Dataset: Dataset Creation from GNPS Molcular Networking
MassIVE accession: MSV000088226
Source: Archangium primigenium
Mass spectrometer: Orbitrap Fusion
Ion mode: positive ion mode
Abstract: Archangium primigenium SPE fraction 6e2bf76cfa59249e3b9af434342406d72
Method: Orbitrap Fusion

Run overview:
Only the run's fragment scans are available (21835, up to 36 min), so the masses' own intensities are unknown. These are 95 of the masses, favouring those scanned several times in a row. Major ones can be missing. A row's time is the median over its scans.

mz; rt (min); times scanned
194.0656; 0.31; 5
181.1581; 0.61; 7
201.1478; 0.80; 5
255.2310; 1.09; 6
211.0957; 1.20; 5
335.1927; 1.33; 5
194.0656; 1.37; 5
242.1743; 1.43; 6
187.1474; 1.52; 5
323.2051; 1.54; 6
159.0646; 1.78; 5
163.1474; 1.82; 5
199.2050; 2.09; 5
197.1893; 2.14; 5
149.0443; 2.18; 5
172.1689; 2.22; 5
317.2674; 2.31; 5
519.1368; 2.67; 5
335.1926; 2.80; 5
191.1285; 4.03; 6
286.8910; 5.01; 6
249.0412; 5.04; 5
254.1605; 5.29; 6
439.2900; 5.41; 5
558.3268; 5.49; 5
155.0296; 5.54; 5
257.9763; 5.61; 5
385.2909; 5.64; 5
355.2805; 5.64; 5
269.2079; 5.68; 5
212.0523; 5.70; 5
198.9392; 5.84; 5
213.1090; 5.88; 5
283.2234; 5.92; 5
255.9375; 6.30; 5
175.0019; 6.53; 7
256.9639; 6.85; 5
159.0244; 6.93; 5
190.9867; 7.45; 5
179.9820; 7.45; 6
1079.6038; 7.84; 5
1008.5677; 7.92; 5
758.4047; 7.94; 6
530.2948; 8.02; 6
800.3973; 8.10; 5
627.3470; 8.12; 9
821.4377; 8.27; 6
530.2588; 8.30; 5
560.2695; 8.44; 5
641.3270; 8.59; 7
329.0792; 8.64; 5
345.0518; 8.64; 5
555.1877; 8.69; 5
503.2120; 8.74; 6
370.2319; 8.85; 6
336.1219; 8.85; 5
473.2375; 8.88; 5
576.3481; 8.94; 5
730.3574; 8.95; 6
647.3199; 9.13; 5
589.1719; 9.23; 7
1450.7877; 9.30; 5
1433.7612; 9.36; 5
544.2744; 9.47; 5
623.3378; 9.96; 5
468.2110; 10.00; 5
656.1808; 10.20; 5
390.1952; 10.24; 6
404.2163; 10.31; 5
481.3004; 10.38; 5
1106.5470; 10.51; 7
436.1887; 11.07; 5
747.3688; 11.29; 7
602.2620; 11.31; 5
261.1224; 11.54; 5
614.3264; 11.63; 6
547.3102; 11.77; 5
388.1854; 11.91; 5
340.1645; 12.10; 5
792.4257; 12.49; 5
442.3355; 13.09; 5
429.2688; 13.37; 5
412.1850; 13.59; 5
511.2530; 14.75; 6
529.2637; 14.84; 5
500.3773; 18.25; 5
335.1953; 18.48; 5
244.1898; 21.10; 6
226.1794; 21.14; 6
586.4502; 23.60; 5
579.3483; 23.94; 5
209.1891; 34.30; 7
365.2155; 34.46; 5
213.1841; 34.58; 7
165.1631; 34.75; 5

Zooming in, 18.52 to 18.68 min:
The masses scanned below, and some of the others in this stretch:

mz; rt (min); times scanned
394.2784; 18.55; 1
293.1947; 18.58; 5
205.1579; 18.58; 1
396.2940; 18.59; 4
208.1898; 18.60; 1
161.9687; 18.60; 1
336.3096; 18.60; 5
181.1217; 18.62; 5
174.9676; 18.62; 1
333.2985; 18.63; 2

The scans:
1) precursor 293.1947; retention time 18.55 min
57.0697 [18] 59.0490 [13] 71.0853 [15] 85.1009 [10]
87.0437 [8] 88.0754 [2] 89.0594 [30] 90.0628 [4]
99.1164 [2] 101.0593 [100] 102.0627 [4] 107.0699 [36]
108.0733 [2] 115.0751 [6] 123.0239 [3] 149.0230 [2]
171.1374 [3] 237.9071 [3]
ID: Ion C14H29O6+, likely [M+H]+ of C14H28O6; structure open. (p = 0.97).
Assigned peaks:
- 115.0751 C6H11O2+
- 107.0699 C4H11O3+
- 101.0593 C5H9O2+
- 89.0594 C4H9O2+
- 87.0437 C4H7O2+
- 85.1009 C6H13+
- 71.0853 C5H11+
- 59.0490 C3H7O+
- 57.0697 C4H9+

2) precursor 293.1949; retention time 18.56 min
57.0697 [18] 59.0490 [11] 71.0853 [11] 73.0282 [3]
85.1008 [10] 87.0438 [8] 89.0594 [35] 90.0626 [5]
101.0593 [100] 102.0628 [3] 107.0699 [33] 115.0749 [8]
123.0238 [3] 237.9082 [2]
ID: Ion C14H29O6+, likely [M+H]+ of C14H28O6; structure open. (p = 0.97).
Assigned peaks:
- 115.0749 C6H11O2+
- 107.0699 C4H11O3+
- 101.0593 C5H9O2+
- 89.0594 C4H9O2+
- 87.0438 C4H7O2+
- 85.1008 C6H13+
- 71.0853 C5H11+
- 59.0490 C3H7O+
- 57.0697 C4H9+

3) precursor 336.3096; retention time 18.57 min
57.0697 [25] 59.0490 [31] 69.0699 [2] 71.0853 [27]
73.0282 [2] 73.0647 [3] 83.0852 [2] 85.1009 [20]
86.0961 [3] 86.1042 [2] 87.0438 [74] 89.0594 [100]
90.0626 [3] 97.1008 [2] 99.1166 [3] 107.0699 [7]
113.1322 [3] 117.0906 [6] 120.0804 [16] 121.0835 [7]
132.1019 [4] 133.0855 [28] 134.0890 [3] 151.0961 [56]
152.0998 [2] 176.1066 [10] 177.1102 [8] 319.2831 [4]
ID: Likely Triethylene Glycol Monododecyl Ether, CCCCCCCCCCCCOCCOCCOCCO or a close isomer (C18H38O4, [M+NH4]+). (p = 0.89). Class: Organooxygen compounds.
Assigned peaks:
- 151.0961 C6H15O4+
- 117.0906 C6H13O2+
- 107.0699 C4H11O3+
- 87.0438 C4H7O2+
- 85.1009 C6H13+
- 71.0853 C5H11+
- 59.0490 C3H7O+
- 57.0697 C4H9+
Possible structures for C18H38O4 [M+NH4]+ (probability):
- Triethylene Glycol Monododecyl Ether, CCCCCCCCCCCCOCCOCCOCCO 50%
- something else 50%

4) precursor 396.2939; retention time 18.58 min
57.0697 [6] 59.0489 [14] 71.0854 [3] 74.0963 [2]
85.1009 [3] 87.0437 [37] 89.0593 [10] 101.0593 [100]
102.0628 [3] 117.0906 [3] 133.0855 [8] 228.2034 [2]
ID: Ion C19H42NO7+, likely [M+NH4]+ of C19H38O7; structure open. (p = 0.85).
Assigned peaks:
- 133.0855 C6H13O3+
- 101.0593 C5H9O2+
- 89.0593 C4H9O2+
- 87.0437 C4H7O2+
- 59.0489 C3H7O+
- 57.0697 C4H9+

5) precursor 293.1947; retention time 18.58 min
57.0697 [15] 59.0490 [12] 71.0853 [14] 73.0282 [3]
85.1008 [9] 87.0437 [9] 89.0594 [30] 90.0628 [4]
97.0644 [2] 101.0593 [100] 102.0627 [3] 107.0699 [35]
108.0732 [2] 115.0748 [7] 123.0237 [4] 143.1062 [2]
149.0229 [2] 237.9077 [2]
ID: Ion C14H29O6+, likely [M+H]+ of C14H28O6; structure open. (p = 0.97).
Assigned peaks:
- 115.0748 C6H11O2+
- 107.0699 C4H11O3+
- 101.0593 C5H9O2+
- 89.0594 C4H9O2+
- 87.0437 C4H7O2+
- 85.1008 C6H13+
- 71.0853 C5H11+
- 59.0490 C3H7O+
- 57.0697 C4H9+

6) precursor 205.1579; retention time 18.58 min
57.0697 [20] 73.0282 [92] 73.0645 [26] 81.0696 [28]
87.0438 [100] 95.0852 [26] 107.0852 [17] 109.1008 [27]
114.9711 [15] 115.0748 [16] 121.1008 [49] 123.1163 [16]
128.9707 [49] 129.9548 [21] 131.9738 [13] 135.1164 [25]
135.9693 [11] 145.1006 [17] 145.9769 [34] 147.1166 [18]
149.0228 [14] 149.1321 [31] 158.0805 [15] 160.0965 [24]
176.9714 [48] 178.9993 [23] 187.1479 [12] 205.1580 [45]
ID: The ion is C14H21O+. Some main peaks are unassigned, so the spectrum may be mixed.

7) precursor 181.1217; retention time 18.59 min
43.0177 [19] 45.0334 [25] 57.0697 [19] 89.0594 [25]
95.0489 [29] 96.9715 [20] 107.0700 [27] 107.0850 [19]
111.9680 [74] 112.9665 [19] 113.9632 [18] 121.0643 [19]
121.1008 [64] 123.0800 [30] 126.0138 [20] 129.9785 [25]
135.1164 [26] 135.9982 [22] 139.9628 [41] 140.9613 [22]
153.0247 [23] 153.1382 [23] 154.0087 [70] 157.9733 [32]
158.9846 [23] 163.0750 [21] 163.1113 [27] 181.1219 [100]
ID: Ion C11H17O2+, likely [M+H]+ of C11H16O2; structure open.

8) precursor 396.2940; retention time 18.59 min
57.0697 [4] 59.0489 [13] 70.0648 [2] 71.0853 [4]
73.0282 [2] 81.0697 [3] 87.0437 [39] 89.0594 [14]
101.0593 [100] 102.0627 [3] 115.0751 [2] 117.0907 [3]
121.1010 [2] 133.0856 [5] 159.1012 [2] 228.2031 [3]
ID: Ion C19H42NO7+, likely [M+NH4]+ of C19H38O7; structure open. (p = 0.85).
Assigned peaks:
- 133.0856 C6H13O3+
- 101.0593 C5H9O2+
- 89.0594 C4H9O2+
- 87.0437 C4H7O2+
- 71.0853 C5H11+
- 59.0489 C3H7O+
- 57.0697 C4H9+

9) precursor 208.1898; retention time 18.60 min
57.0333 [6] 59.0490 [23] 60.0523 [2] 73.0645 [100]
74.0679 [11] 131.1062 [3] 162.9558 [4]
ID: Ion C10H26NO3+, likely [M+NH4]+ of C10H22O3; structure open. (p = 0.89). Class: Organooxygen compounds.
Assigned peaks:
- 73.0645 C4H9O+
- 59.0490 C3H7O+
- 57.0333 C3H5O+

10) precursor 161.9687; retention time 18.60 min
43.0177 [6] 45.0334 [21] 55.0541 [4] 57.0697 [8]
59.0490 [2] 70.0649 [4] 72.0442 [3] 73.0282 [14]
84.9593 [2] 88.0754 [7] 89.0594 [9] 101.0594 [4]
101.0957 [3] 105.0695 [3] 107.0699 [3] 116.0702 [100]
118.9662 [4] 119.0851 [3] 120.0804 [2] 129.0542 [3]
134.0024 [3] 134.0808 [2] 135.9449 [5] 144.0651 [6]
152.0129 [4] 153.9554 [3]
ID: Formula: undetermined. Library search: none.

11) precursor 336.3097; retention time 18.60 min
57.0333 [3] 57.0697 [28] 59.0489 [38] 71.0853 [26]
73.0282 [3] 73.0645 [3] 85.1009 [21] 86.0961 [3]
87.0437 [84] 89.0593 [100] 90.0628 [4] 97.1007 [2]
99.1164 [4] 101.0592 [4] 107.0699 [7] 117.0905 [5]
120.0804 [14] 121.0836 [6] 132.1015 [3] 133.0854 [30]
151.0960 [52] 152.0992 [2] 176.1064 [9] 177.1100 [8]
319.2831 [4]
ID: [M+NH4]+ of C18H38O4; a weak lead is Triethylene Glycol Monododecyl Ether, CCCCCCCCCCCCOCCOCCOCCO or something close to it. (p = 0.50). Class: Organooxygen compounds.
Assigned peaks:
- 151.0960 C6H15O4+
- 117.0905 C6H13O2+
- 107.0699 C4H11O3+
- 87.0437 C4H7O2+
- 85.1009 C6H13+
- 71.0853 C5H11+
- 59.0489 C3H7O+
- 57.0697 C4H9+

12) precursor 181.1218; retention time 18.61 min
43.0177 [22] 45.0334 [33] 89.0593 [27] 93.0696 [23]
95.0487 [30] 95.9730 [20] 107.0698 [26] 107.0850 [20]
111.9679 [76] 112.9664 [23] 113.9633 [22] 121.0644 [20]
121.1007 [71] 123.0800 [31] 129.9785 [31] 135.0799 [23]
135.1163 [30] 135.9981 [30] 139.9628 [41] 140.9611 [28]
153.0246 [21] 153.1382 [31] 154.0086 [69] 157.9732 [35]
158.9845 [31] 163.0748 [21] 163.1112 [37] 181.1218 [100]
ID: Ion C11H17O2+, likely [M+H]+ of C11H16O2; structure open.

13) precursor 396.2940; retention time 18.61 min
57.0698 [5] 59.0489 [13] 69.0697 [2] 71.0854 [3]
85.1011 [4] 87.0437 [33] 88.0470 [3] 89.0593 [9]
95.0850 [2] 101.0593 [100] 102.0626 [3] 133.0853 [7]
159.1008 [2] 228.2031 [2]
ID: Ion C19H42NO7+, likely [M+NH4]+ of C19H38O7; structure open. (p = 0.85).
Assigned peaks:
- 133.0853 C6H13O3+
- 101.0593 C5H9O2+
- 89.0593 C4H9O2+
- 87.0437 C4H7O2+
- 59.0489 C3H7O+
- 57.0698 C4H9+

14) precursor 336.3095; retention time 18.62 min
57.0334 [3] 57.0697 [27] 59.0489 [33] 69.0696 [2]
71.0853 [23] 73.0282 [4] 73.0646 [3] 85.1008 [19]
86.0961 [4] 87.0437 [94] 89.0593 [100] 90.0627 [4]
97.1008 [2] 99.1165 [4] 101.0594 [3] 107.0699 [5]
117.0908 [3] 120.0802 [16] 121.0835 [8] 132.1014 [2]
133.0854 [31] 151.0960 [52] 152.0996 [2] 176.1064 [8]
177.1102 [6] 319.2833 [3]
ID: [M+NH4]+ of C18H38O4; a weak lead is Triethylene Glycol Monododecyl Ether, CCCCCCCCCCCCOCCOCCOCCO or something close to it. (p = 0.50). Class: Organooxygen compounds.
Assigned peaks:
- 151.0960 C6H15O4+
- 107.0699 C4H11O3+
- 99.1165 C7H15+
- 87.0437 C4H7O2+
- 85.1008 C6H13+
- 71.0853 C5H11+
- 59.0489 C3H7O+
- 57.0697 C4H9+

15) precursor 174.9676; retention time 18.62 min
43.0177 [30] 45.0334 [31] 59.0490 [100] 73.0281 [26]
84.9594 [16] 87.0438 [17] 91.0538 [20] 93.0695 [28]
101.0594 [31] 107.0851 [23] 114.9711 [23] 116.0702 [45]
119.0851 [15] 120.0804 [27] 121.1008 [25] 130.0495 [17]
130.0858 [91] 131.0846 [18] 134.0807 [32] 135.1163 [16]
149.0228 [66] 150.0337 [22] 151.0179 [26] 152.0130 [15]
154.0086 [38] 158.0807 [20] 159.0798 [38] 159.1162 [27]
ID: Formula: undetermined. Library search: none.

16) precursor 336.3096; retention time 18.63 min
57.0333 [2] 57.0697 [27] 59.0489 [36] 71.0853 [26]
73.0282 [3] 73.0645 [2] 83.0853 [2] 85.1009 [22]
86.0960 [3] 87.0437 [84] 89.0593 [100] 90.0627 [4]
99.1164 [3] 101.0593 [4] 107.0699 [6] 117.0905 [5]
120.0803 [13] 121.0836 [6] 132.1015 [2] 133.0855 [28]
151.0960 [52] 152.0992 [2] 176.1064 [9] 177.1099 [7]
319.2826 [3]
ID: [M+NH4]+ of C18H38O4; a weak lead is Triethylene Glycol Monododecyl Ether, CCCCCCCCCCCCOCCOCCOCCO or something close to it. (p = 0.50). Class: Organooxygen compounds.
Assigned peaks:
- 151.0960 C6H15O4+
- 117.0905 C6H13O2+
- 107.0699 C4H11O3+
- 87.0437 C4H7O2+
- 85.1009 C6H13+
- 71.0853 C5H11+
- 59.0489 C3H7O+
- 57.0697 C4H9+

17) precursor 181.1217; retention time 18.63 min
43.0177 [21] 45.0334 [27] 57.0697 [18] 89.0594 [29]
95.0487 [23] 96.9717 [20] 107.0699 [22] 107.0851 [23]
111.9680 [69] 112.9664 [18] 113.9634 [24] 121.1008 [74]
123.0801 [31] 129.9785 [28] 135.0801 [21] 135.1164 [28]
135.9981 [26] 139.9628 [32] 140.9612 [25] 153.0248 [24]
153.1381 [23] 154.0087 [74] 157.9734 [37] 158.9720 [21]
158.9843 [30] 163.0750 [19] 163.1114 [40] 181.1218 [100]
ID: Ion C11H17O2+, likely [M+H]+ of C11H16O2; structure open.

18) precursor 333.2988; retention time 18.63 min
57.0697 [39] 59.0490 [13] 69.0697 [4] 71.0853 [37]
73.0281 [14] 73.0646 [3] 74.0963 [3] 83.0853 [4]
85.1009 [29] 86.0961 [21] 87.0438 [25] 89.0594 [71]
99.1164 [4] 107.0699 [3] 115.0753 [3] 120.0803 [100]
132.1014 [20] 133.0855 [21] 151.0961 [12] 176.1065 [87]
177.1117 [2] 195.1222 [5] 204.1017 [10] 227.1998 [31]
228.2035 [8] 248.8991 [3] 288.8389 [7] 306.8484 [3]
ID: By mass alone: 151.0961 C6H15O4+, 133.0855 C6H13O3+, 132.1014 C6H14NO2+, 120.0803 C8H10N+, 89.0594 C4H9O2+, 87.0438 C4H7O2+, 86.0961 C5H12N+, 85.1009 C6H13+, 73.0281 C3H5O2+, 71.0853 C5H11+, 59.0490 C3H7O+, 57.0697 C4H9+. Formula: undetermined. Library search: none.

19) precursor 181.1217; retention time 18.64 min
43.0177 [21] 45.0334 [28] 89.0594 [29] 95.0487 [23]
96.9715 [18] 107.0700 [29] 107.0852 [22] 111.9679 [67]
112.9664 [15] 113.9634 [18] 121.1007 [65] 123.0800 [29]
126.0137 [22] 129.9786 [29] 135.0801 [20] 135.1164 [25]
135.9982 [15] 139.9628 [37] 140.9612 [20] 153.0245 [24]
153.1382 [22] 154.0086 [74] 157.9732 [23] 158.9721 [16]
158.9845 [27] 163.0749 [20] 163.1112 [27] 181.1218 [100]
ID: Ion C11H17O2+, likely [M+H]+ of C11H16O2; structure open.

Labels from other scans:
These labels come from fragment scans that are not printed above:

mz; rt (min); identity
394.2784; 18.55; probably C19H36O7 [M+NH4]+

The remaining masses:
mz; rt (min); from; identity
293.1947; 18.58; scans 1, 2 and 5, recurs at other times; probably C14H28O6 [M+H]+ (perhaps background, or a peak's tail)
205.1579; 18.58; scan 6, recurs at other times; probably C14H21O+ (the spectrum may be mixed) (perhaps background, or a peak's tail)
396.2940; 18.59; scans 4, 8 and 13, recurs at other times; probably C19H38O7 [M+NH4]+ (perhaps background, or a peak's tail)
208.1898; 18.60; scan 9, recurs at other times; probably C10H22O3 [M+NH4]+ (perhaps background, or a peak's tail)
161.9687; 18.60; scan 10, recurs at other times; unlabelled (perhaps background, or a peak's tail)
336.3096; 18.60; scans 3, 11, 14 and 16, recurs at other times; likely Triethylene Glycol Monododecyl Ether or an isomer, C18H38O4 [M+NH4]+, usually a lab contaminant (perhaps background, or a peak's tail)
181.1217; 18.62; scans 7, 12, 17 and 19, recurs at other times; probably C11H16O2 [M+H]+ (perhaps background, or a peak's tail)
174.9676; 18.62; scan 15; unlabelled
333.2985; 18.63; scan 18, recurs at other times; unlabelled (perhaps background, or a peak's tail)